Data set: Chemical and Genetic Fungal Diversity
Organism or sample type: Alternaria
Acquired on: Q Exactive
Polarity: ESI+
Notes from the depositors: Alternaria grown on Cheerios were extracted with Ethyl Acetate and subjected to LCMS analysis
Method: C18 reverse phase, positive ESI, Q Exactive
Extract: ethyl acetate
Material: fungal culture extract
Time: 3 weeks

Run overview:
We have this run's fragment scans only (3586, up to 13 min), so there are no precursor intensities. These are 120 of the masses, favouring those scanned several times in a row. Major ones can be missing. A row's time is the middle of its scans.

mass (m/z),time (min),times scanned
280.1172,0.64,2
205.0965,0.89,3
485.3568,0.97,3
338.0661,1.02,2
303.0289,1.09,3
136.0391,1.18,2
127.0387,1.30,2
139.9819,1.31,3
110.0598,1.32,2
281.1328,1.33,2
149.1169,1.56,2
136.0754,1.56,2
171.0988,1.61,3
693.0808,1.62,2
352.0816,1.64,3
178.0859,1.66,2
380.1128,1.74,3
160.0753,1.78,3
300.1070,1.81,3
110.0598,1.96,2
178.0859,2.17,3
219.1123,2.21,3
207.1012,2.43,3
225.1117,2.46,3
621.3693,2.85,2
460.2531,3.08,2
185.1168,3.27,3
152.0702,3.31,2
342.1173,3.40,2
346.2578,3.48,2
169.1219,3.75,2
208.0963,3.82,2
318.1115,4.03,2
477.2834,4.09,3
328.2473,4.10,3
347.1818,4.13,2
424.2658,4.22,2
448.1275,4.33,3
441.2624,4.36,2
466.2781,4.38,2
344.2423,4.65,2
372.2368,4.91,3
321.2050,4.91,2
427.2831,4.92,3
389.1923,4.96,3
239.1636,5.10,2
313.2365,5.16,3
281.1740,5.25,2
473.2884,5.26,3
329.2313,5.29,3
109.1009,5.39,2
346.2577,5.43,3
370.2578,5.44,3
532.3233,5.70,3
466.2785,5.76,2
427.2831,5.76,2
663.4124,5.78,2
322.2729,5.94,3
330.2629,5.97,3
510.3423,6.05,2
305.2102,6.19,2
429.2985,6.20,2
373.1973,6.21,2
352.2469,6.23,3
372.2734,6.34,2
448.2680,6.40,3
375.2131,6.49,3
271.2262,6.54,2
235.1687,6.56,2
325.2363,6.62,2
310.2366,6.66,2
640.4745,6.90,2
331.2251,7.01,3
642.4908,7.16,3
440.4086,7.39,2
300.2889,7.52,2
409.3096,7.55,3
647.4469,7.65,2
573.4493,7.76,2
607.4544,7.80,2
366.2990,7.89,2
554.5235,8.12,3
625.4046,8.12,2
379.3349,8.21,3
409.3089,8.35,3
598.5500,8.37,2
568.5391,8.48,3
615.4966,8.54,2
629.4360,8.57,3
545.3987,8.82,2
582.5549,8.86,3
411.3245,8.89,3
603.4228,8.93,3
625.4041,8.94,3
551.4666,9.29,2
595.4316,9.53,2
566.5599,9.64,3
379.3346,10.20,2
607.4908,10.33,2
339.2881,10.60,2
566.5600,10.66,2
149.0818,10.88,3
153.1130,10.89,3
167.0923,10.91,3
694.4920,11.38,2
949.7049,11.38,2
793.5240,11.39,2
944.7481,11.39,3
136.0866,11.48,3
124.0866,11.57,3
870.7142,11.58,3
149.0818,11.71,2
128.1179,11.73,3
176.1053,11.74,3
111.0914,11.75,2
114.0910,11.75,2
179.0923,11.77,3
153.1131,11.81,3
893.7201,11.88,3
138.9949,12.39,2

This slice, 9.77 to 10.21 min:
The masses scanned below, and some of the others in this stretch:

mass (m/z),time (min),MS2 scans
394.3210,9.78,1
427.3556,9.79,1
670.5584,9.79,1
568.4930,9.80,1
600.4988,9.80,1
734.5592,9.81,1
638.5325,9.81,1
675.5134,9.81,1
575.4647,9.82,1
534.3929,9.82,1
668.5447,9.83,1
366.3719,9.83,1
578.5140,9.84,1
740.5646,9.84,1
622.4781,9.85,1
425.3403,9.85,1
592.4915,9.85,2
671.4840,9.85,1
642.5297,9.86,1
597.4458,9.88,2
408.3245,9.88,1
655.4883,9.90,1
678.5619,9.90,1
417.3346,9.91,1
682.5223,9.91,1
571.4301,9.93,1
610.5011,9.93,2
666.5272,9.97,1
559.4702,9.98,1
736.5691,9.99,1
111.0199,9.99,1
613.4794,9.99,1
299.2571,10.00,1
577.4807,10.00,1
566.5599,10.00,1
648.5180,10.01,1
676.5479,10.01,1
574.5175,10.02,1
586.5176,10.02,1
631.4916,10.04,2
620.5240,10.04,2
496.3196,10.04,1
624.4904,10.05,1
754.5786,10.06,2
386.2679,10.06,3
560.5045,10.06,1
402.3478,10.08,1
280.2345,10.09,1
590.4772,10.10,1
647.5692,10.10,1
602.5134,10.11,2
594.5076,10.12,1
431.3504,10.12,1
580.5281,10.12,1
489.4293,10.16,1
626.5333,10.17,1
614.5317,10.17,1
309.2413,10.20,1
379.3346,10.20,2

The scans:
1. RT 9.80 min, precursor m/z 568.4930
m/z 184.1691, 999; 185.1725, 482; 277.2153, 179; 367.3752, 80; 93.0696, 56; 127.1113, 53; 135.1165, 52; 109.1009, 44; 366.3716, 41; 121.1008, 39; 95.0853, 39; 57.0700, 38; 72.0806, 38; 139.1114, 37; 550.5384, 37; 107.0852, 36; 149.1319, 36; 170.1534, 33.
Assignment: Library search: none. No formula scored well. Fragments with one fitting formula: 135.1165 C10H15+, 127.1113 C8H15O+, 93.0696 C7H9+.

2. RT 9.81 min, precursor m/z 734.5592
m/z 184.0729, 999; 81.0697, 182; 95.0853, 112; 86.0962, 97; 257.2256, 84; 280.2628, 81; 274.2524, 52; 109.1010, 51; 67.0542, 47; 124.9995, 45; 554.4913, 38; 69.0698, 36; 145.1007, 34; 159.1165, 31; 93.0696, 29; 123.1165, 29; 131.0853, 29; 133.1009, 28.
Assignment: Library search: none. Tentative formulas, best first: C40H82NO6P2+, score 0.70. If C40H82NO6P2+: assigned product ions: 280.2628 C18H34NO+, 274.2524 C19H32N+, 257.2256 C19H29+, 109.1010 C8H13+, 95.0853 C7H11+, 86.0962 C5H12N+, 81.0697 C6H9+, 67.0542 C5H7+.

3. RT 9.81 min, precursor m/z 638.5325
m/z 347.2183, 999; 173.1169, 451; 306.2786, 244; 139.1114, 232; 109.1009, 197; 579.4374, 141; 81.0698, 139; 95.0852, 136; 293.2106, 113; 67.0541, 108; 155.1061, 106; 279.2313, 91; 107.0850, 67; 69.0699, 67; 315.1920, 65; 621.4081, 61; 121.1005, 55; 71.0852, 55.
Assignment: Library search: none. No formula scored well. Fragments with one fitting formula: 173.1169 C9H17O3+, 155.1061 C9H15O2+, 139.1114 C9H15O+, 109.1009 C8H13+, 107.0850 C8H11+, 95.0852 C7H11+, 81.0698 C6H9+, 71.0852 C5H11+, 69.0699 C5H9+, 67.0541 C5H7+.

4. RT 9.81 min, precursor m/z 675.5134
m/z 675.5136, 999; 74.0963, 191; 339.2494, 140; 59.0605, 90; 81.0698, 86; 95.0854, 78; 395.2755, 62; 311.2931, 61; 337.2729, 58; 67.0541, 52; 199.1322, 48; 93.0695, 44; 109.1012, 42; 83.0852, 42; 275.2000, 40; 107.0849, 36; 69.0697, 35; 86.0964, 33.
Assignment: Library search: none. No formula scored well. Fragments with one fitting formula: 109.1012 C8H13+, 107.0849 C8H11+, 95.0854 C7H11+, 93.0695 C7H9+, 86.0964 C5H12N+, 83.0852 C6H11+, 81.0698 C6H9+, 74.0963 C4H12N+, 69.0697 C5H9+, 67.0541 C5H7+, 59.0605 C2H7N2+.

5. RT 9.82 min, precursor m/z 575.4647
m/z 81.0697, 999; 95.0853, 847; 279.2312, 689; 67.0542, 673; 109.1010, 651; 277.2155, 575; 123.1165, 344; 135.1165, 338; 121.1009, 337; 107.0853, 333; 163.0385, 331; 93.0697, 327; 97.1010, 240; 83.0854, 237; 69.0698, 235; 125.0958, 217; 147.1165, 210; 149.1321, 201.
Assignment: Best ion formula, uncertain: C36H63O5+. This scan alone may not settle the call. Estimated probability 0.86.
Peaks:
  279.2312 C18H31O2+
  277.2155 C18H29O2+
  163.0385 C9H7O3+
  149.1321 C11H17+
  147.1165 C11H15+
  135.1165 C10H15+
  125.0958 C8H13O+
  123.1165 C9H15+
  109.1010 C8H13+
  107.0853 C8H11+
  97.1010 C7H13+
  95.0853 C7H11+
  93.0697 C7H9+
  83.0854 C6H11+
  81.0697 C6H9+
  69.0698 C5H9+
  67.0542 C5H7+

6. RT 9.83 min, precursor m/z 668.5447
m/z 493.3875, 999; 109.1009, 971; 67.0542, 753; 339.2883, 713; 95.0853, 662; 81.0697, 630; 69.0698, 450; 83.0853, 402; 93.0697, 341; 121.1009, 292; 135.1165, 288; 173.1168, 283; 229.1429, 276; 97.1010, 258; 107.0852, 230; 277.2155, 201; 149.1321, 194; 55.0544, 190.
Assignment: Best ion formula, uncertain: C39H74NO7+.
Peaks:
  493.3875 C30H53O5+ loss of C9H21NO2
  339.2883 C21H39O3+
  277.2155 C18H29O2+
  229.1429 C12H21O4+
  173.1168 C9H17O3+
  149.1321 C11H17+
  135.1165 C10H15+
  109.1009 C8H13+
  107.0852 C8H11+
  97.1010 C7H13+
  95.0853 C7H11+
  93.0697 C7H9+
  83.0853 C6H11+
  81.0697 C6H9+
  69.0698 C5H9+
  67.0542 C5H7+
  55.0544 C4H7+

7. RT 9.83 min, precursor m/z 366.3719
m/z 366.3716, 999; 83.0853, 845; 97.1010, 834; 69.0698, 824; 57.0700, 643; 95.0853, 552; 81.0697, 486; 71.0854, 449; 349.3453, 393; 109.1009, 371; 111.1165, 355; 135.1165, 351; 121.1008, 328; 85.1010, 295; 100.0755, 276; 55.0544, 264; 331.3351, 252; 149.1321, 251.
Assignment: Ion C24H48NO+, likely [M+H]+ of C24H47NO; structure open. Estimated probability 0.95.
Peaks:
  366.3716 C24H48NO+ (precursor)
  349.3453 C24H45O+ loss of NH3
  331.3351 C24H43+ loss of H2O + NH3
  149.1321 C11H17+
  135.1165 C10H15+
  111.1165 C8H15+
  109.1009 C8H13+
  100.0755 C5H10NO+
  97.1010 C7H13+
  95.0853 C7H11+
  85.1010 C6H13+
  83.0853 C6H11+
  81.0697 C6H9+
  71.0854 C5H11+
  69.0698 C5H9+
  57.0700 C4H9+
  55.0544 C4H7+

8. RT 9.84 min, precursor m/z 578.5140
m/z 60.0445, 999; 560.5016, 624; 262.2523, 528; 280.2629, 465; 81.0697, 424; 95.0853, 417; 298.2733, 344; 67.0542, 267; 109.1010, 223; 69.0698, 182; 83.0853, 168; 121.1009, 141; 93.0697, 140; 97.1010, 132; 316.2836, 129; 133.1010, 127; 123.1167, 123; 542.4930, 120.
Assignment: Ion C36H68NO4+, likely [M+H]+ of C36H67NO4; structure open. Estimated probability 0.78.
Peaks:
  560.5016 C36H66NO3+ loss of H2O
  542.4930 C36H64NO2+ loss of 2 H2O
  316.2836 C18H38NO3+
  298.2733 C18H36NO2+
  280.2629 C18H34NO+
  262.2523 C18H32N+
  123.1167 C9H15+
  109.1010 C8H13+
  97.1010 C7H13+
  95.0853 C7H11+
  93.0697 C7H9+
  83.0853 C6H11+
  81.0697 C6H9+
  69.0698 C5H9+
  67.0542 C5H7+
  60.0445 C2H6NO+

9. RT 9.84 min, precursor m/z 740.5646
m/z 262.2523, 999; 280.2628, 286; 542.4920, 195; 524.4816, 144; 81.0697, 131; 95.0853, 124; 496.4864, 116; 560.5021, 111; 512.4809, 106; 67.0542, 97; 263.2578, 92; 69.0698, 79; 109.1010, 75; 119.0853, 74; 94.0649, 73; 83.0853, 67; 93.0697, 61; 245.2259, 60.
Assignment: Likely the lipid HexCer 36:3;O3 (C42H77NO9, [M+H]+). Estimated probability 0.83.
Peaks:
  560.5021 C36H66NO3+ loss of C6H12O6
  542.4920 C36H64NO2+ loss of C6H14O7
  512.4809 C35H62NO+
  496.4864 C35H62N+
  280.2628 C18H34NO+
  262.2523 C18H32N+
  245.2259 C18H29+
  119.0853 C9H11+
  109.1010 C8H13+
  95.0853 C7H11+
  94.0649 C6H8N+
  93.0697 C7H9+
  83.0853 C6H11+
  81.0697 C6H9+
  69.0698 C5H9+
  67.0542 C5H7+

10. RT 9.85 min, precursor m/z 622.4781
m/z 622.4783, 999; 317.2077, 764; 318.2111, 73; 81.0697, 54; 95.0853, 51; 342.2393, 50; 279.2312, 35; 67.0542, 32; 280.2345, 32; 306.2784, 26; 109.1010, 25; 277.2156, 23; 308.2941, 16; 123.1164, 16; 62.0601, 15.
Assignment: Appears at about the same time as scan 8, and together they fit one molecule, C36H67NO4, as [M+H]+ there and [M+2Na-H]+ here. Going by this scan only: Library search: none. No formula scored well. Fragments with one fitting formula: 95.0853 C7H11+, 81.0697 C6H9+.

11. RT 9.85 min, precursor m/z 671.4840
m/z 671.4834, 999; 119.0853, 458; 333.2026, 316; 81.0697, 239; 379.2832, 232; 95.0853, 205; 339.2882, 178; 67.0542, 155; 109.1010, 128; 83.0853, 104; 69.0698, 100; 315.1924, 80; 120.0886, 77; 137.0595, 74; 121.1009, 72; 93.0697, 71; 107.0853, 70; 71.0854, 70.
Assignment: Best ion formula, uncertain: C39H68NaO7+. Another ion of the same compound would help confirm this. Estimated probability 0.80.
Peaks:
  671.4834 C39H68NaO7+ (precursor)
  379.2832 C23H39O4+
  339.2882 C21H39O3+
  333.2026 C18H30NaO4+
  315.1924 C18H28NaO3+
  137.0595 C8H9O2+
  119.0853 C9H11+
  109.1010 C8H13+
  107.0853 C8H11+
  95.0853 C7H11+
  93.0697 C7H9+
  83.0853 C6H11+
  81.0697 C6H9+
  71.0854 C5H11+
  69.0698 C5H9+
  67.0542 C5H7+

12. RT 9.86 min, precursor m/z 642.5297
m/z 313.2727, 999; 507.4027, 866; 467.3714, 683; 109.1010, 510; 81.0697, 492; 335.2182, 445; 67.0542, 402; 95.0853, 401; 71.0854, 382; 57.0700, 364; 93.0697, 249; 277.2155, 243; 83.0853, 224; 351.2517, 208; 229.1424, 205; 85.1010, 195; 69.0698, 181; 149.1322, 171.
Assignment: Best ion formula, uncertain: C37H72NO7+. Estimated probability 0.69.
Peaks:
  467.3714 C28H51O5+ loss of C9H21NO2
  351.2517 C21H35O4+
  313.2727 C19H37O3+
  277.2155 C18H29O2+
  229.1424 C12H21O4+
  149.1322 C11H17+
  109.1010 C8H13+
  95.0853 C7H11+
  93.0697 C7H9+
  85.1010 C6H13+
  83.0853 C6H11+
  81.0697 C6H9+
  71.0854 C5H11+
  69.0698 C5H9+
  67.0542 C5H7+
  57.0700 C4H9+

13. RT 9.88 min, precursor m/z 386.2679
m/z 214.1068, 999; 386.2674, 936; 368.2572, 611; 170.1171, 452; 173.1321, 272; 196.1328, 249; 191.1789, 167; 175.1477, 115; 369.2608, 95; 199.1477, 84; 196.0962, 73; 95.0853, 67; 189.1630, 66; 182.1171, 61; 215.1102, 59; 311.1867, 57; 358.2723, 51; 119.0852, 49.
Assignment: Ion C24H36NO3+, likely [M+H]+ of C24H35NO3; structure open. Estimated probability 0.92.
Peaks:
  386.2674 C24H36NO3+ (precursor)
  368.2572 C24H34NO2+ loss of H2O
  358.2723 C23H36NO2+ loss of CO
  199.1477 C15H19+ loss of C9H17NO3
  196.1328 C11H18NO2+ loss of C13H18O
  196.0962 C10H14NO3+ loss of C14H22
  191.1789 C14H23+ loss of C10H13NO3
  189.1630 C14H21+ loss of C10H15NO3
  182.1171 C10H16NO2+
  175.1477 C13H19+
  173.1321 C13H17+
  170.1171 C9H16NO2+
  119.0852 C9H11+
  95.0853 C7H11+

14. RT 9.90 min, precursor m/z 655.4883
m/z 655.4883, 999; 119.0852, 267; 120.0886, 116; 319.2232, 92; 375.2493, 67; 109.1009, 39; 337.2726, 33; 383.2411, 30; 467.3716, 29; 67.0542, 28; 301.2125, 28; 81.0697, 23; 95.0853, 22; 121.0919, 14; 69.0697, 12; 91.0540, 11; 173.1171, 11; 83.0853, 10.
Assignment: Best ion formula, uncertain: C39H68NaO6+.
Peaks:
  655.4883 C39H68NaO6+ (precursor)
  467.3716 C28H51O5+ loss of C11H17NaO
  383.2411 C21H35O6+
  375.2493 C21H36NaO4+
  337.2726 C21H37O3+
  319.2232 C18H32NaO3+
  301.2125 C18H30NaO2+
  173.1171 C9H17O3+
  119.0852 C9H11+
  109.1009 C8H13+
  95.0853 C7H11+
  91.0540 C7H7+
  81.0697 C6H9+
  69.0697 C5H9+
  67.0542 C5H7+

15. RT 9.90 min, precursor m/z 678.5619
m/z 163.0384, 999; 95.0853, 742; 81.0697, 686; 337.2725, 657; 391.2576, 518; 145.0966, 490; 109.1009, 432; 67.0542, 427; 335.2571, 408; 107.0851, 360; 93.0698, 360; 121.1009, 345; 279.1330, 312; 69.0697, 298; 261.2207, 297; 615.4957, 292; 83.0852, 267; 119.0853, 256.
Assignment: Best ion formula, uncertain: C41H76NO6+.
Peaks:
  615.4957 C39H67O5+
  337.2725 C21H37O3+
  335.2571 C21H35O3+
  261.2207 C18H29O+
  163.0384 C9H7O3+
  119.0853 C9H11+
  109.1009 C8H13+
  107.0851 C8H11+
  95.0853 C7H11+
  93.0698 C7H9+
  83.0852 C6H11+
  81.0697 C6H9+
  69.0697 C5H9+
  67.0542 C5H7+

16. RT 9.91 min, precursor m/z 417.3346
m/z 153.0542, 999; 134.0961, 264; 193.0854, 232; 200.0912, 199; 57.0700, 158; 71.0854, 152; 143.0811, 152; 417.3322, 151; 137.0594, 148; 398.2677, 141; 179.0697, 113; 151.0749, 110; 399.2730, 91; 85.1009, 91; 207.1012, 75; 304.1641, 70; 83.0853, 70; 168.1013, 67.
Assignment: Best ion formula, uncertain: C27H45O3+. Estimated probability 0.59.
Peaks:
  417.3322 C27H45O3+ (precursor)
  207.1012 C12H15O3+
  193.0854 C11H13O3+
  179.0697 C10H11O3+
  153.0542 C8H9O3+
  151.0749 C9H11O2+
  137.0594 C8H9O2+
  85.1009 C6H13+
  83.0853 C6H11+
  71.0854 C5H11+
  57.0700 C4H9+

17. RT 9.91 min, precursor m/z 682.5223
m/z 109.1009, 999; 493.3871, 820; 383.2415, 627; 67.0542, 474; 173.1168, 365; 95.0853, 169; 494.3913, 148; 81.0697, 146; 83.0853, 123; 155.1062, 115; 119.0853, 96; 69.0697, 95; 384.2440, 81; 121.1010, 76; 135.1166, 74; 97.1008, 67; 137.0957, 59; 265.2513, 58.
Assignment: Best ion formula, uncertain: C39H72NO8+.
Peaks:
  493.3871 C30H53O5+ loss of C9H19NO3
  383.2415 C21H35O6+
  265.2513 C18H33O+
  173.1168 C9H17O3+
  155.1062 C9H15O2+
  137.0957 C9H13O+
  135.1166 C10H15+
  119.0853 C9H11+
  109.1009 C8H13+
  97.1008 C7H13+
  95.0853 C7H11+
  83.0853 C6H11+
  81.0697 C6H9+
  69.0697 C5H9+
  67.0542 C5H7+

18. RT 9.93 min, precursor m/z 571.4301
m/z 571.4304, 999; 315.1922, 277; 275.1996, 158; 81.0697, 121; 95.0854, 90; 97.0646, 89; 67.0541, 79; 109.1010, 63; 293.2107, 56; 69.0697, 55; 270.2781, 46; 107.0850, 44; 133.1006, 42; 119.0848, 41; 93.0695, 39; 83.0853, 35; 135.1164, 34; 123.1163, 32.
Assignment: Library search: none. No formula scored well. Fragments with one fitting formula: 135.1164 C10H15+, 123.1163 C9H15+, 119.0848 C9H11+, 109.1010 C8H13+, 107.0850 C8H11+, 97.0646 C6H9O+, 95.0854 C7H11+, 93.0695 C7H9+, 83.0853 C6H11+, 81.0697 C6H9+, 69.0697 C5H9+, 67.0541 C5H7+.

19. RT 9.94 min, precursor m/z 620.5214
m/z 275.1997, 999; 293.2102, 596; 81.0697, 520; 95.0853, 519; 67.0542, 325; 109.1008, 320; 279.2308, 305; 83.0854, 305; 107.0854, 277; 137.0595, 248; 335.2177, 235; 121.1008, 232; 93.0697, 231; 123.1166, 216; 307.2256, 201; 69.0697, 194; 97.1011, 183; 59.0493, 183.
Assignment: Best ion formula, uncertain: C38H70NO5+. This scan alone may not settle the call. Estimated probability 0.68.
Peaks:
  307.2256 C19H31O3+
  293.2102 C18H29O3+
  279.2308 C18H31O2+
  275.1997 C18H27O2+
  137.0595 C8H9O2+
  123.1166 C9H15+
  109.1008 C8H13+
  107.0854 C8H11+
  97.1011 C7H13+
  95.0853 C7H11+
  93.0697 C7H9+
  83.0854 C6H11+
  81.0697 C6H9+
  69.0697 C5H9+
  67.0542 C5H7+
  59.0493 C3H7O+

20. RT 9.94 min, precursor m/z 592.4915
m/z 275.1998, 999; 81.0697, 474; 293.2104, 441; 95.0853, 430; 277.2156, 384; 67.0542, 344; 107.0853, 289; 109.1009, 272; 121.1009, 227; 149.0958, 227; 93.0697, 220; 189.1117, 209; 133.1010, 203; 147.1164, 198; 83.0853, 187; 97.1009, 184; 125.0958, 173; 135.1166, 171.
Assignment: Ion C36H66NO5+, likely [M+NH4]+ of C36H62O5; structure open. This scan alone may not settle the call. Estimated probability 0.72.
Peaks:
  293.2104 C18H29O3+
  277.2156 C18H29O2+
  275.1998 C18H27O2+
  189.1117 C9H17O4+
  149.0958 C10H13O+
  147.1164 C11H15+
  135.1166 C10H15+
  125.0958 C8H13O+
  109.1009 C8H13+
  107.0853 C8H11+
  97.1009 C7H13+
  95.0853 C7H11+
  93.0697 C7H9+
  83.0853 C6H11+
  81.0697 C6H9+
  67.0542 C5H7+

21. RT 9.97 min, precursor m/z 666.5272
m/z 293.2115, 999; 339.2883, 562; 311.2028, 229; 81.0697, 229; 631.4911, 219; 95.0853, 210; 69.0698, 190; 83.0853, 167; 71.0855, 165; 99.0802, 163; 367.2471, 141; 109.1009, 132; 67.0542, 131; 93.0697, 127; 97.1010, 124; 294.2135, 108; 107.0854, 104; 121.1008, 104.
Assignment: Best ion formula, uncertain: C39H72NO7+. Another ion of the same compound would help confirm this. Estimated probability 0.63.
Peaks:
  631.4911 C39H67O6+ loss of H2O + NH3
  367.2471 C21H35O5+
  339.2883 C21H39O3+
  109.1009 C8H13+
  107.0854 C8H11+
  99.0802 C6H11O+
  97.1010 C7H13+
  95.0853 C7H11+
  93.0697 C7H9+
  83.0853 C6H11+
  81.0697 C6H9+
  71.0855 C5H11+
  69.0698 C5H9+
  67.0542 C5H7+

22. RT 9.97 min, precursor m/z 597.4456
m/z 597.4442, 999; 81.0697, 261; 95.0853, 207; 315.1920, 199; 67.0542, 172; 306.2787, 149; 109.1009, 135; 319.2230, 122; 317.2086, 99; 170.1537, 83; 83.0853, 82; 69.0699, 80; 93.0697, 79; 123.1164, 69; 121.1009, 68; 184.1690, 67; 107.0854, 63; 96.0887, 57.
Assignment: Appears at about the same time as scan 20, and together they fit one molecule, C36H62O5, as [M+NH4]+ there and [M+Na]+ here. So this ion is probably C36H62NaO5+.
Peaks:
  597.4442 C36H62NaO5+ (precursor)
  319.2230 C18H32NaO3+
  317.2086 C18H30NaO3+
  315.1920 C18H28NaO3+
  123.1164 C9H15+
  109.1009 C8H13+
  107.0854 C8H11+
  95.0853 C7H11+
  93.0697 C7H9+
  83.0853 C6H11+
  81.0697 C6H9+
  69.0699 C5H9+
  67.0542 C5H7+

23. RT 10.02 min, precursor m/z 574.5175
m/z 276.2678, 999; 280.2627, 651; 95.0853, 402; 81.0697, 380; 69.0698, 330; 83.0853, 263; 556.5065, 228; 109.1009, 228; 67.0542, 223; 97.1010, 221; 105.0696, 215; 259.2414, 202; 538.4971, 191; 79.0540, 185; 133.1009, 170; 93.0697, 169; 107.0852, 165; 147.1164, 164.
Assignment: Likely the lipid Cer 37:4;O2 (C37H67NO3, [M+H]+). Estimated probability 0.79.
Peaks:
  556.5065 C37H66NO2+ loss of H2O
  538.4971 C37H64NO+ loss of 2 H2O
  280.2627 C18H34NO+
  276.2678 C19H34N+
  259.2414 C19H31+
  147.1164 C11H15+
  109.1009 C8H13+
  107.0852 C8H11+
  105.0696 C8H9+
  97.1010 C7H13+
  95.0853 C7H11+
  93.0697 C7H9+
  83.0853 C6H11+
  81.0697 C6H9+
  79.0540 C6H7+
  69.0698 C5H9+
  67.0542 C5H7+

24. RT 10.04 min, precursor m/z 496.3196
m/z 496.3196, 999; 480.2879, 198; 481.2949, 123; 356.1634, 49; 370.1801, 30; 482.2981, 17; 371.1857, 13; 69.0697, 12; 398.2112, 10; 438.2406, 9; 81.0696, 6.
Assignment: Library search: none. Tentative formulas, best first: C34H42NO2+, score 0.88. If C34H42NO2+: peaks explained: 480.2879 C33H38NO2+, 438.2406 C30H32NO2+, 398.2112 C27H28NO2+, 370.1801 C25H24NO2+, 356.1634 C24H22NO2+, 69.0697 C5H9+.

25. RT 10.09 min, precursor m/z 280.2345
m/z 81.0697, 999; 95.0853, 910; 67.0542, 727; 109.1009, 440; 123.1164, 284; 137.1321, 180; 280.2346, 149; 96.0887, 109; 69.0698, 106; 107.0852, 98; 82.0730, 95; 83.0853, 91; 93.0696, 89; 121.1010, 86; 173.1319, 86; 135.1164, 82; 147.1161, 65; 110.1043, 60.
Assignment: Ion formula C18H31O2+; adduct and structure open. What was isolated is the M+1 isotope of that ion. Estimated probability 0.98.

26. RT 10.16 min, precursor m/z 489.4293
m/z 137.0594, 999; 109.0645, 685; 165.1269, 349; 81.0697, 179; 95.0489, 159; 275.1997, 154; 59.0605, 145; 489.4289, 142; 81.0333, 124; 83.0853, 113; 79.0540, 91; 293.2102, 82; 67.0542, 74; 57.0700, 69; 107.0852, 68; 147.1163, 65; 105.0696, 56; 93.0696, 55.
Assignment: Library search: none. Tentative formulas, best first: C32H57O3+, score 0.88. The first would be C32H56O3 as [M+H]+. If C32H57O3+: assigned ions: 293.2102 C18H29O3+, 275.1997 C18H27O2+, 165.1269 C11H17O+, 147.1163 C11H15+, 137.0594 C8H9O2+, 109.0645 C7H9O+, 107.0852 C8H11+, 105.0696 C8H9+, 95.0489 C6H7O+, 93.0696 C7H9+, 83.0853 C6H11+, 81.0697 C6H9+, 81.0333 C5H5O+, 79.0540 C6H7+, 67.0542 C5H7+, 57.0700 C4H9+.

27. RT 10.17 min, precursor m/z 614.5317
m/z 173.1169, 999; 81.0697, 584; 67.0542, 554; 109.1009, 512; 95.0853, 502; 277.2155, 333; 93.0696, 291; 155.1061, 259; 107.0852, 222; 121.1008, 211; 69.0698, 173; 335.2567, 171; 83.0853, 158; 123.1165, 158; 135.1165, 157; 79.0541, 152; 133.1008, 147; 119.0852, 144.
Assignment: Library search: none. Tentative formulas, best first: C36H72NO6+, score 0.51. The first would be C36H68O6 as [M+NH4]+. If C36H72NO6+: assigned ions: 335.2567 C21H35O3+, 277.2155 C18H29O2+, 173.1169 C9H17O3+, 155.1061 C9H15O2+, 135.1165 C10H15+, 123.1165 C9H15+, 119.0852 C9H11+, 109.1009 C8H13+, 107.0852 C8H11+, 95.0853 C7H11+, 93.0696 C7H9+, 83.0853 C6H11+, 81.0697 C6H9+, 79.0541 C6H7+, 69.0698 C5H9+, 67.0542 C5H7+.

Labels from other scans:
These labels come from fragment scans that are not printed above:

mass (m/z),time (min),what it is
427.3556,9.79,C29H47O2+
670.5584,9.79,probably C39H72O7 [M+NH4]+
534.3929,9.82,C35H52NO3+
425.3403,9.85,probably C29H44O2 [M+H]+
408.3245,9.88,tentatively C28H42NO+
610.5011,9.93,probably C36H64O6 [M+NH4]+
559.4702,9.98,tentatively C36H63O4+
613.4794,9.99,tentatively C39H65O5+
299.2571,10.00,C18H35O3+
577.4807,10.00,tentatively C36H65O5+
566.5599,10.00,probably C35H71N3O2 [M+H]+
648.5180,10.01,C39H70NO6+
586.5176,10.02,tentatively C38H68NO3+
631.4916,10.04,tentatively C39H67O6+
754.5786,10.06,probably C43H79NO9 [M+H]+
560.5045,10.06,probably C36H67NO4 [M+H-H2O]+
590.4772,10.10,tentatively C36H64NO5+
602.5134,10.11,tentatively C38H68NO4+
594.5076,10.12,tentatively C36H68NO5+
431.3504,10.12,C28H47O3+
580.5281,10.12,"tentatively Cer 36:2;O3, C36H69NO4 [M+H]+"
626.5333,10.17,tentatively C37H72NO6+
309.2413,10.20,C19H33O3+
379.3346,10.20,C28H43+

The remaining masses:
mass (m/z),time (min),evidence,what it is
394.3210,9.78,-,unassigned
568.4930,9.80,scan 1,unassigned
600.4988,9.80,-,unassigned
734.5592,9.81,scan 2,unassigned
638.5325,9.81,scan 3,unassigned
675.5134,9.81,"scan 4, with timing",probably [M+Na]+ of the molecule that gives 670.5584 (C39H72O7)
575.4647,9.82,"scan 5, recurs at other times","tentatively C36H63O5+ (perhaps background, or a peak's tail)"
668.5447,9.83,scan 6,tentatively C39H74NO7+
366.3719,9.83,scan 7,probably C24H47NO [M+H]+
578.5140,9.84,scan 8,probably C36H67NO4 [M+H]+
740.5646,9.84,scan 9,"likely HexCer 36:3;O3, C42H77NO9 [M+H]+"
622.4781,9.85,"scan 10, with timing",probably [M+2Na-H]+ of the molecule that gives 578.5140 (C36H67NO4)
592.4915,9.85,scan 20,probably C36H62O5 [M+NH4]+
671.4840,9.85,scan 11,tentatively C39H68NaO7+
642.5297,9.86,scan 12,tentatively C37H72NO7+
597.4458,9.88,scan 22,tentatively C36H62NaO5+
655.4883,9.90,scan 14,tentatively C39H68NaO6+
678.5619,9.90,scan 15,tentatively C41H76NO6+
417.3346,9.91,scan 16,tentatively C27H45O3+
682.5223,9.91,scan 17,tentatively C39H72NO8+
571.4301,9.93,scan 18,unassigned
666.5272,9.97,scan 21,tentatively C39H72NO7+
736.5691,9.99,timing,probably [M+H-H2O]+ of the molecule that gives 754.5786 (C43H79NO9)
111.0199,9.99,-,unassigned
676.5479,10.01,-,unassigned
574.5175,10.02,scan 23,"likely Cer 37:4;O2, C37H67NO3 [M+H]+"
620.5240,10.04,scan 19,tentatively C38H70NO5+
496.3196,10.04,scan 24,unassigned
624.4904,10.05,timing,probably [M+2Na-H]+ of the molecule that gives 580.5281 (tentatively Cer 36:2;O3)
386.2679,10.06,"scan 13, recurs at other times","probably C24H35NO3 [M+H]+ (perhaps background, or a peak's tail)"
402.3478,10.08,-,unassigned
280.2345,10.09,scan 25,perhaps an isotope peak of C18H31O2+
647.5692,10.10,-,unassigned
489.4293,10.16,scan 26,unassigned
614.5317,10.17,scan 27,unassigned

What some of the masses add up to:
- At 9.79 min, 2 masses probably come from one molecule, C39H72O7: 670.5584 [M+NH4]+ and 675.5134 [M+Na]+.
- At 9.84 min, 2 masses probably come from one molecule, C36H67NO4: 578.5140 [M+H]+ and 622.4781 [M+2Na-H]+.
- At 10.06 min, 2 masses probably come from one molecule, C43H79NO9: 754.5786 [M+H]+ and 736.5691 [M+H-H2O]+.
- At 10.12 min, 2 masses probably come from one molecule, tentatively Cer 36:2;O3 (C36H69NO4): 580.5281 [M+H]+ and 624.4904 [M+2Na-H]+.